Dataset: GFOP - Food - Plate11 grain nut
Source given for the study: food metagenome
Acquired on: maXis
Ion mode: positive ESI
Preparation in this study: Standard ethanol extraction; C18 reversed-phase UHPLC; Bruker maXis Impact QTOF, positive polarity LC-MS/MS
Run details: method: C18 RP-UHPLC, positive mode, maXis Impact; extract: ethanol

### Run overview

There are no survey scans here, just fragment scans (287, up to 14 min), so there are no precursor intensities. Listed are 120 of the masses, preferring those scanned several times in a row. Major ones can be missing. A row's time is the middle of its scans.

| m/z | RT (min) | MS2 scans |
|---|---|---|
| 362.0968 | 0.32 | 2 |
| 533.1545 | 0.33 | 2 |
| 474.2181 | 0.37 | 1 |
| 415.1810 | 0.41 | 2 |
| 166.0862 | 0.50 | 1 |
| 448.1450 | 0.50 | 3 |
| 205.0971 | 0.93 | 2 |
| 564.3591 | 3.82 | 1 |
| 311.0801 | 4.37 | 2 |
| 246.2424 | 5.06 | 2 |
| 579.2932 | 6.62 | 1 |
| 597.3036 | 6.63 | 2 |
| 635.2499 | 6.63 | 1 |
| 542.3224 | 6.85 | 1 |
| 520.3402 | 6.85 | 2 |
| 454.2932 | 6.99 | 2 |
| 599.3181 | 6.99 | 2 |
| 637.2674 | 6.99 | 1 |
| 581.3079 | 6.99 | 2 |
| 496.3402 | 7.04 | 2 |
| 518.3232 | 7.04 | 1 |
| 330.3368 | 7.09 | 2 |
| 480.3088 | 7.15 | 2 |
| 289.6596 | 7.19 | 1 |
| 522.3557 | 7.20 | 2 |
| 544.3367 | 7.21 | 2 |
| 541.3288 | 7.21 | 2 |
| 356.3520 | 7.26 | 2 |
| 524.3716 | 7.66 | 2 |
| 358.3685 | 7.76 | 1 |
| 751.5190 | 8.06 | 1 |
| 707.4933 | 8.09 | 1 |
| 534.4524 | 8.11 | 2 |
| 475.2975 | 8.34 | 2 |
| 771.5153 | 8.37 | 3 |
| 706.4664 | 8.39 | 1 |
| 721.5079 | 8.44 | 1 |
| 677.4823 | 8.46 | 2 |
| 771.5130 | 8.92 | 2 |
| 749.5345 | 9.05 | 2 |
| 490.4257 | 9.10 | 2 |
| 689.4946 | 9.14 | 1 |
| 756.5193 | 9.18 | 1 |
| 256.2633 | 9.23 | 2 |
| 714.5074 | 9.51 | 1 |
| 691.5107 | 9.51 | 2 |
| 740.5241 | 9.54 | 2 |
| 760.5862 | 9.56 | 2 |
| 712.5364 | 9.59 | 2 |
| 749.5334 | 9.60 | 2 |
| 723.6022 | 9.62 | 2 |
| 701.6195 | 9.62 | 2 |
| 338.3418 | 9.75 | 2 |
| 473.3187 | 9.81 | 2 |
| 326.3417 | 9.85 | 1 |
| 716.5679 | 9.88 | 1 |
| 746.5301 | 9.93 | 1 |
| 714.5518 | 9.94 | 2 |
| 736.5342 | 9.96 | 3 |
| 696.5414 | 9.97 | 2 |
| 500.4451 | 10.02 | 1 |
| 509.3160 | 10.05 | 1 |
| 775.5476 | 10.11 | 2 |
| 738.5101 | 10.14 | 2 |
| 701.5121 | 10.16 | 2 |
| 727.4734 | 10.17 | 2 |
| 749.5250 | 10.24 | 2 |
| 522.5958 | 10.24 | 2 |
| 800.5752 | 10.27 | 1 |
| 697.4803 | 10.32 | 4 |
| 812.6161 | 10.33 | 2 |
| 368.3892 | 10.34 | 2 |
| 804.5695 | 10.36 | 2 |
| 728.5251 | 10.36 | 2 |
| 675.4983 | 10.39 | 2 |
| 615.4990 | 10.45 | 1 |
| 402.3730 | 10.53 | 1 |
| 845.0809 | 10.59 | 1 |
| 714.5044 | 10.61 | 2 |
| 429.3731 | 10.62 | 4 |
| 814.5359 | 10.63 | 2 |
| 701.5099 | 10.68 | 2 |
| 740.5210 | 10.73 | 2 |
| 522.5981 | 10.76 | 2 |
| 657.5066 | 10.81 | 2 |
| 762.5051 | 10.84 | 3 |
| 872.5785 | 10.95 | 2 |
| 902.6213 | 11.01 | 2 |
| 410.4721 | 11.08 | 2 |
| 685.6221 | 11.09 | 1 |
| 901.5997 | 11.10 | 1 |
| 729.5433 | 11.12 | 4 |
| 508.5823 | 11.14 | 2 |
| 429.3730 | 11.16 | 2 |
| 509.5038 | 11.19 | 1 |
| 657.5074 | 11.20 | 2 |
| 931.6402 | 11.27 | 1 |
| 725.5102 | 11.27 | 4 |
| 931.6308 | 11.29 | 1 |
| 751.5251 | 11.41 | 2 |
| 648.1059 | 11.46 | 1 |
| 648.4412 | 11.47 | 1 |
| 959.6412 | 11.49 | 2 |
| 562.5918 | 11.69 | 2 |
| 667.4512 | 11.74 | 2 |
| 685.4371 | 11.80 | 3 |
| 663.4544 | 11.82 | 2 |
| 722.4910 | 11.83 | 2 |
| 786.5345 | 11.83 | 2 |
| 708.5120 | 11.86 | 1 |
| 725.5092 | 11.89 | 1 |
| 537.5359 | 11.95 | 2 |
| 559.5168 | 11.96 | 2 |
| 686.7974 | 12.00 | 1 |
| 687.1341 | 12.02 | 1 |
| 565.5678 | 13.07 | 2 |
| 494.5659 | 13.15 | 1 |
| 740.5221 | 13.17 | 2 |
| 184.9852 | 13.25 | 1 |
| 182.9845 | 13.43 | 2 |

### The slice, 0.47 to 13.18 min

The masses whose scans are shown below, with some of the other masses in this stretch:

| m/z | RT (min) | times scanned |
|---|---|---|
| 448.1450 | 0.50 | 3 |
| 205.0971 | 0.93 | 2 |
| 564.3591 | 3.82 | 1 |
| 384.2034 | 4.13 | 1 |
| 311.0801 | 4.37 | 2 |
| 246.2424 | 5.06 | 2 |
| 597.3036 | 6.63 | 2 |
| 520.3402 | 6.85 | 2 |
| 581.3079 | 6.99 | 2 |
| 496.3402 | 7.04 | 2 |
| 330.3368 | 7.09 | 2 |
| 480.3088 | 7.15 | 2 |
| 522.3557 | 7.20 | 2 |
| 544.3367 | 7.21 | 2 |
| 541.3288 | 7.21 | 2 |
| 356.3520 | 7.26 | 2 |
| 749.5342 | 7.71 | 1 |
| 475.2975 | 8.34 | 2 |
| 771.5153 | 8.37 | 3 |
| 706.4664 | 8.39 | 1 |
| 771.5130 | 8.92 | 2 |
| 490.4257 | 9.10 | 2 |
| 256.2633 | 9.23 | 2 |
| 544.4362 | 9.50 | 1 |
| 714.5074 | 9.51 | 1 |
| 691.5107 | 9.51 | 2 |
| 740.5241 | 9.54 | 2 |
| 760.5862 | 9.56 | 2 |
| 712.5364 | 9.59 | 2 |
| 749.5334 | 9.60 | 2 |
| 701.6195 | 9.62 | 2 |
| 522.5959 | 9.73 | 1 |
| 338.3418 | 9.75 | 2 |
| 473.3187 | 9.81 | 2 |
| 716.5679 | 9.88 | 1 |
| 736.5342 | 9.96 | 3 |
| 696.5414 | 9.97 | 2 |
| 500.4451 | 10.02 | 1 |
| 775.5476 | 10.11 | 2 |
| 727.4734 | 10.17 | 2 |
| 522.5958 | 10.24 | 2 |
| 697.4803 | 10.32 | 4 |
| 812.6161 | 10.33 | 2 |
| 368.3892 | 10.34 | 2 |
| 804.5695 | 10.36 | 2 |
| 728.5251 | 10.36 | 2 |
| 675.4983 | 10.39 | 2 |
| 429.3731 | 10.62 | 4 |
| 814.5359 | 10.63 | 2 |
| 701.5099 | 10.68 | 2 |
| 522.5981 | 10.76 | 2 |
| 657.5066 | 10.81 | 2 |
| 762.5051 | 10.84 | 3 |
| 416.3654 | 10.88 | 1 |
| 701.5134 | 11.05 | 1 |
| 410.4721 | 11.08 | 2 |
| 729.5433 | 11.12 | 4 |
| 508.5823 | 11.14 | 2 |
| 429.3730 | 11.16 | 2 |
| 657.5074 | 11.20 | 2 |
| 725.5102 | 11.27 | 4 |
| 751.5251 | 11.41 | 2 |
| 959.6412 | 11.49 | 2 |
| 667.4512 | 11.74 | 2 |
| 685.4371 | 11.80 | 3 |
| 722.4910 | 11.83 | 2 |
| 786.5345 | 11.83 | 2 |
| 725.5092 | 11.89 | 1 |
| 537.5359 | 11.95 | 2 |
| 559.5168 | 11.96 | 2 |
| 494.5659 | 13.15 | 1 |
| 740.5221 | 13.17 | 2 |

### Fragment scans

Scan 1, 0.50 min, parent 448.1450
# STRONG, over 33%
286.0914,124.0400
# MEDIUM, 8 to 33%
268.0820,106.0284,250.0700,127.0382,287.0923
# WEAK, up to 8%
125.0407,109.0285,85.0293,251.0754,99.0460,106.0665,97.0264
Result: Likely formula C18H25NO12 ([M+H]+, ion C18H26NO12+).

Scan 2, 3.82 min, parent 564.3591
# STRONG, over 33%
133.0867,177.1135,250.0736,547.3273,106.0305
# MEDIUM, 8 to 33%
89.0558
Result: The ion is C24H54NO13+. This scan alone may not settle the call.

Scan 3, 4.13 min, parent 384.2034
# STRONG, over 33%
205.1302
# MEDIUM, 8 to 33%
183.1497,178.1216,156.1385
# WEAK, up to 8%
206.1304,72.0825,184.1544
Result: Fragments with one fitting formula: 156.1385 C9H18NO+.

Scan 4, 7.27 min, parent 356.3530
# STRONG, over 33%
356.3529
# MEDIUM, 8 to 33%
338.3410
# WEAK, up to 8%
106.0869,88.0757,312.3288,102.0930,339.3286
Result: The ion is C22H46NO2+.

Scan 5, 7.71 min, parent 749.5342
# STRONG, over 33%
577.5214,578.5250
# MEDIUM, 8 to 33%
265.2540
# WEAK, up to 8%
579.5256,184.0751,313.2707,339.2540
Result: Tentative composition C40H78O10P+.
Annotated peaks: 577.5214: C37H69O4+

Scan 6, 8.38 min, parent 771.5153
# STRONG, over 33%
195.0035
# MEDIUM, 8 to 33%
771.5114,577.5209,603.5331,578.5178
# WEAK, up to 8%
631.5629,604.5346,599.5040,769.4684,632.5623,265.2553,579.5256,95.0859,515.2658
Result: Likely formula C40H77O10P ([M+Na]+, ion C40H77NaO10P+). Likely class: Glycerophospholipids.
Annotated peaks: 771.5114: C40H77NaO10P+ precursor; 631.5629: C39H76NaO4+; 603.5331: C37H72NaO4+; 577.5209: C37H69O4+; 195.0035: C3H9NaO6P+

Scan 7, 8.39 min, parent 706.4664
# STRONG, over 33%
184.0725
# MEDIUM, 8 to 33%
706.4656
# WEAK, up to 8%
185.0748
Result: Tentative composition C36H69NO10P+. Likely class: Glycerophospholipids.

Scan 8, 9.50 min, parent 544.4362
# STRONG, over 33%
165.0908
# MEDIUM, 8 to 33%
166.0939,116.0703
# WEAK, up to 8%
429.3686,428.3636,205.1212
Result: Likely formula C34H57NO4 ([M+H]+, ion C34H58NO4+). Likely class: Prenol lipids.
Annotated peaks: 165.0908: C10H13O2+; 116.0703: C5H10NO2+

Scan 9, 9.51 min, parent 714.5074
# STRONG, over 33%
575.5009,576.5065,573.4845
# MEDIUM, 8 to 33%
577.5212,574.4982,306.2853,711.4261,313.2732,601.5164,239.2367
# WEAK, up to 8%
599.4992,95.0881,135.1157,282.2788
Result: The ion is C39H73NO8P+. This scan alone may not settle the call.

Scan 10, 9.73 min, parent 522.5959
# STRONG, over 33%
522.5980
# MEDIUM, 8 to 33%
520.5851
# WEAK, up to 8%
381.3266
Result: Tentative composition C36H76N+. This scan alone may not settle the call.

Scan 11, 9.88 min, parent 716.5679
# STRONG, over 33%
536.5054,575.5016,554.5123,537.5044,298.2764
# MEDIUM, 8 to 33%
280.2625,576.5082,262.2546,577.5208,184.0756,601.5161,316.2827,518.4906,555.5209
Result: Likely formula C40H77NO9 ([M+H]+, ion C40H78NO9+).

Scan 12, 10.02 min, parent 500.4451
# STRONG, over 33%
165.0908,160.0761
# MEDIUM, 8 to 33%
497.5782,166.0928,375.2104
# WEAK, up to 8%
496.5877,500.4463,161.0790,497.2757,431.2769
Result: Candidate ion formulas, none certain: C33H58NO2+, score 0.41.

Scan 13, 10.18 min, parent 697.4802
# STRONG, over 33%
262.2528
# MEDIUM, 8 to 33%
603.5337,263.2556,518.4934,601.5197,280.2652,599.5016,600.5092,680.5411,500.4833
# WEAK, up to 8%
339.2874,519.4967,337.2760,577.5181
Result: Tentative composition C39H70O8P+. This scan alone may not settle the call. Some main peaks are unassigned, so the spectrum may be mixed.

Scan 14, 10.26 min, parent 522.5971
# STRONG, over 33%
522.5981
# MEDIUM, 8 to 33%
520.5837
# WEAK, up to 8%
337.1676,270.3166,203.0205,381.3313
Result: The ion is C36H76N+.

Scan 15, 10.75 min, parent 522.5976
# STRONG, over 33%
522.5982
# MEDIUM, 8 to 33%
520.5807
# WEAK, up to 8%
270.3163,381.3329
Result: Likely formula C36H75N ([M+H]+, ion C36H76N+).

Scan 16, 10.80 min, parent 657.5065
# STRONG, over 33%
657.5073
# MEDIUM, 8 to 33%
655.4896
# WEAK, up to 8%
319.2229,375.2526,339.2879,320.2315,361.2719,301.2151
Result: The ion is C39H70NaO6+.

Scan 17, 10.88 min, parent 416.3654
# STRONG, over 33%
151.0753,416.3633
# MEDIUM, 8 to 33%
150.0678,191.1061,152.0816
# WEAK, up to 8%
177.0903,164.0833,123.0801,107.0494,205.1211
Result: Candidate ion formulas, none certain: C24H51NO2P+, score 0.13.

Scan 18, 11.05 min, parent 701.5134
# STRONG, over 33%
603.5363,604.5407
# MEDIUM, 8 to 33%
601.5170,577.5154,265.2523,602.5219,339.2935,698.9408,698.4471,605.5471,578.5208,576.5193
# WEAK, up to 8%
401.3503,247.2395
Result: Likely formula C39H73O8P ([M+H]+, ion C39H74O8P+).

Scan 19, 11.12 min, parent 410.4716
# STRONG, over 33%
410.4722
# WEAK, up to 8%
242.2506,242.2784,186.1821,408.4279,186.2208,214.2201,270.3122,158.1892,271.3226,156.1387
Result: Tentative composition C28H60N+. This scan alone may not settle the call.

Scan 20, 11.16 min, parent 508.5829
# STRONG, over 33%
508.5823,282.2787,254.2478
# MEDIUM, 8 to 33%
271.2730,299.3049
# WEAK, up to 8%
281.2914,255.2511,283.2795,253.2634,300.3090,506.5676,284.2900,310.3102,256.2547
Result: Tentative composition C35H74N+. This scan alone may not settle the call.

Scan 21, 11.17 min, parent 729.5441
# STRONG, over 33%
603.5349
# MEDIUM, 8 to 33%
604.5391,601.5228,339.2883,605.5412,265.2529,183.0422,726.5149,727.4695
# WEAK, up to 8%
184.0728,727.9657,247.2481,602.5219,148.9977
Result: Tentatively CCCCCCCCC=CCCCCCCCC(=O)OCC(COP(=O)(O)OCC)OC(=O)CCCCCCCC=CCCCCCCCC or a related isomer (C41H77O8P, [M+H]+). Likely class: Glycerophospholipids.
Annotated peaks: 603.5349: C39H71O4+; 265.2529: C18H33O+; 183.0422: C5H12O5P+

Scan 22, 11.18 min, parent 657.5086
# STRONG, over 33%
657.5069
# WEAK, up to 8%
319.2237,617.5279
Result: Tentative composition C39H70NaO6+.
Annotated peaks: 657.5069: C39H70NaO6+ precursor; 319.2237: C18H32NaO3+

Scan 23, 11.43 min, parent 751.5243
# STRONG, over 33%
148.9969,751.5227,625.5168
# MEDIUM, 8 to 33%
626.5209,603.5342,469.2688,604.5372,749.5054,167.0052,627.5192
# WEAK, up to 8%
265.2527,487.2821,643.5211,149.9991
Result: Likely formula C41H77O8P ([M+Na]+, ion C41H77NaO8P+). Likely class: Glycerophospholipids.
Annotated peaks: 751.5227: C41H77NaO8P+ precursor; 643.5211: C39H73NaO3P+; 487.2821: C25H44O7P+; 469.2688: C23H43NaO6P+; 265.2527: C18H33O+; 148.9969: C2H7NaO4P+

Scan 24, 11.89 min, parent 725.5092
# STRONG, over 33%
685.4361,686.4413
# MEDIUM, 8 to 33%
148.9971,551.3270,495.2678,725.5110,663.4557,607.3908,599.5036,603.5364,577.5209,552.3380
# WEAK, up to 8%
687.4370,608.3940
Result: Tentative composition C39H75NaO8P+. Some main peaks are unassigned, so the spectrum may be mixed.

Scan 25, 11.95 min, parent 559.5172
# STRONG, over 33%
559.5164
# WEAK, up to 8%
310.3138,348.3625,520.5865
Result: The ion is C34H68N2NaO2+. This ion alone may not settle the call.

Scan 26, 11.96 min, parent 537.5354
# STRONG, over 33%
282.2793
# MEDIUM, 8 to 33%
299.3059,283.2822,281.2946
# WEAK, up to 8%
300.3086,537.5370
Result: Tentatively N-[2-(hexadecanoylamino)ethyl]hexadecanamide, CCCCCCCCCCCCCCCC(=O)NCCNC(=O)CCCCCCCCCCCCCCC or a related isomer (C34H68N2O2, [M+H]+). Likely class: Fatty Acyls.
Annotated peaks: 537.5370: C34H69N2O2+ precursor; 299.3059: C18H39N2O+; 282.2793: C18H36NO+; 281.2946: C18H37N2+

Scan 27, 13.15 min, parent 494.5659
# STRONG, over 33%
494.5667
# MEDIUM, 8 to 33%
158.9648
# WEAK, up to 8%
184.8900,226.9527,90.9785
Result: Reads as inorganic or metal-containing ion.

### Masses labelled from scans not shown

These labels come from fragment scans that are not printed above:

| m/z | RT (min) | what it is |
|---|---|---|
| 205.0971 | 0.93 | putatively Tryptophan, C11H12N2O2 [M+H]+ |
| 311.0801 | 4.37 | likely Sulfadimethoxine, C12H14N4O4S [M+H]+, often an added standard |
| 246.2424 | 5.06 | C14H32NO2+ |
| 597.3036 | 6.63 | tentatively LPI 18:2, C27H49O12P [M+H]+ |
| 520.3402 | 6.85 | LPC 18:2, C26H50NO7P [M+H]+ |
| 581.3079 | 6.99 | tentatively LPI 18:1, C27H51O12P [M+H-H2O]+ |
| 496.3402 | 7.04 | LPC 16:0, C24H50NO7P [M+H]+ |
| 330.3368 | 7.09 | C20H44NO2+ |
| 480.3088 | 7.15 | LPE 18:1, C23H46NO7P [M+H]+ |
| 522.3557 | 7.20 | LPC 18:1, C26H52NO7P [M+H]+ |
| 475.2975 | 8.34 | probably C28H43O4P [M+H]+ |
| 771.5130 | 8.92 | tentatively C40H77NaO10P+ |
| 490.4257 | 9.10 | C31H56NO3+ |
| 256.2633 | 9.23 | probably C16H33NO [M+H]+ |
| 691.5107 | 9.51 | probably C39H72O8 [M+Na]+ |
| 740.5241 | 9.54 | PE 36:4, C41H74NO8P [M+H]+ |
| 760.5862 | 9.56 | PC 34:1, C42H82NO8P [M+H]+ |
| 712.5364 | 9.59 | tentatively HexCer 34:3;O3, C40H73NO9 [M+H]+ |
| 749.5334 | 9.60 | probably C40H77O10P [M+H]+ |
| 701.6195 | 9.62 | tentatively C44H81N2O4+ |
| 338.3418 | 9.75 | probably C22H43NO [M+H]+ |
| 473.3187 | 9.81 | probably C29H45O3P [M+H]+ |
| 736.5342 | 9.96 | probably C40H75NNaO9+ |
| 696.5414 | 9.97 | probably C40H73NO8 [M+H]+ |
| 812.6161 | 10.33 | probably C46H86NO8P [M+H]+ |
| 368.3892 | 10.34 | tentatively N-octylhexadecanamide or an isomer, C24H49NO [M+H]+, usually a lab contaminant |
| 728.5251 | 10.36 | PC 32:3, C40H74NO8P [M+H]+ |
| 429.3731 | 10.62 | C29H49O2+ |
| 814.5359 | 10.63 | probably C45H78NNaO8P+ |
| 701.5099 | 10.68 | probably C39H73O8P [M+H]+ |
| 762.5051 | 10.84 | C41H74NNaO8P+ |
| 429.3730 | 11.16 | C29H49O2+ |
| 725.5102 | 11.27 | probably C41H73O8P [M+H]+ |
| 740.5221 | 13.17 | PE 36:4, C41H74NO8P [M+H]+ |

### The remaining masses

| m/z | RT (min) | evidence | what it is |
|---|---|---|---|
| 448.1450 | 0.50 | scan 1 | probably C18H25NO12 [M+H]+ |
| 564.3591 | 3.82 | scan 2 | probably C24H54NO13+ |
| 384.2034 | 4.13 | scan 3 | unassigned |
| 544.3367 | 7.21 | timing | probably [M+Na]+ of the molecule that gives 522.3557 (LPC 18:1) |
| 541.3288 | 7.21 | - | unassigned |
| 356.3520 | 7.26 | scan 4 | probably C22H46NO2+ |
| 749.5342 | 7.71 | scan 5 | tentatively C40H78O10P+ |
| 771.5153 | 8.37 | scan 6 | probably C40H77O10P [M+Na]+ |
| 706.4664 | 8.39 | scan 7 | tentatively C36H69NO10P+ |
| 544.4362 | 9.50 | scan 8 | probably C34H57NO4 [M+H]+ |
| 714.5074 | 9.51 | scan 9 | probably C39H73NO8P+ |
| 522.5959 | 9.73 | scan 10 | tentatively C36H76N+ |
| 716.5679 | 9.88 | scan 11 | probably C40H77NO9 [M+H]+ |
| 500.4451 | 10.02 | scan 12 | unassigned |
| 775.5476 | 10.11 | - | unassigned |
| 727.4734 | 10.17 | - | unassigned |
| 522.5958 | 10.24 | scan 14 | probably C36H76N+ |
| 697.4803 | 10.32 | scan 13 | tentatively C39H70O8P+ (the spectrum may be mixed) |
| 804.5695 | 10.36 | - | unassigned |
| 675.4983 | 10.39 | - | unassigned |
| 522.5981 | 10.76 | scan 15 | probably C36H75N [M+H]+ |
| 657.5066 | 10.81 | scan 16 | probably C39H70NaO6+ |
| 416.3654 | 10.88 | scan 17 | unassigned |
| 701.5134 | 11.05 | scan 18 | probably C39H73O8P [M+H]+ |
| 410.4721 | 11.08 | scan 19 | tentatively C28H60N+ |
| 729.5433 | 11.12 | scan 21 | tentatively CCCCCCCCC=CCCCCCCCC(=O)OCC(COP(=O)(O)OCC)OC(=O)CCCCCCCC=CCCCCCCCC or an isomer, C41H77O8P [M+H]+ |
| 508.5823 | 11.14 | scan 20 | tentatively C35H74N+ |
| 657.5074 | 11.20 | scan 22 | tentatively C39H70NaO6+ |
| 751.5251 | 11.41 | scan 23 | probably C41H77O8P [M+Na]+ |
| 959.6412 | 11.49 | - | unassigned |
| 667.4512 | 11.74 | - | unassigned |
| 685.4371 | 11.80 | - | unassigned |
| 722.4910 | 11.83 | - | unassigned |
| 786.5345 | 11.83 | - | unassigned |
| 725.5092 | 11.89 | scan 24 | tentatively C39H75NaO8P+ (the spectrum may be mixed) |
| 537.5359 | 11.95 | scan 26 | tentatively N-[2-(hexadecanoylamino)ethyl]hexadecanamide or an isomer, C34H68N2O2 [M+H]+, usually a lab contaminant |
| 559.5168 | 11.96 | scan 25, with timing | probably [M+Na]+ of the molecule that gives 537.5359 (tentatively N-[2-(hexadecanoylamino)ethyl]hexadecanamide or an isomer), usually a lab contaminant |
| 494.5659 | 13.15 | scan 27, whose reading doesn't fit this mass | unassigned |

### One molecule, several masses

- At 7.20 min, 2 masses probably come from one molecule, LPC 18:1 (C26H52NO7P): 522.3557 [M+H]+ and 544.3367 [M+Na]+.
- At 11.95 min, 2 masses probably come from one molecule, tentatively N-[2-(hexadecanoylamino)ethyl]hexadecanamide or an isomer (C34H68N2O2), usually a lab contaminant: 537.5359 [M+H]+ and 559.5168 [M+Na]+.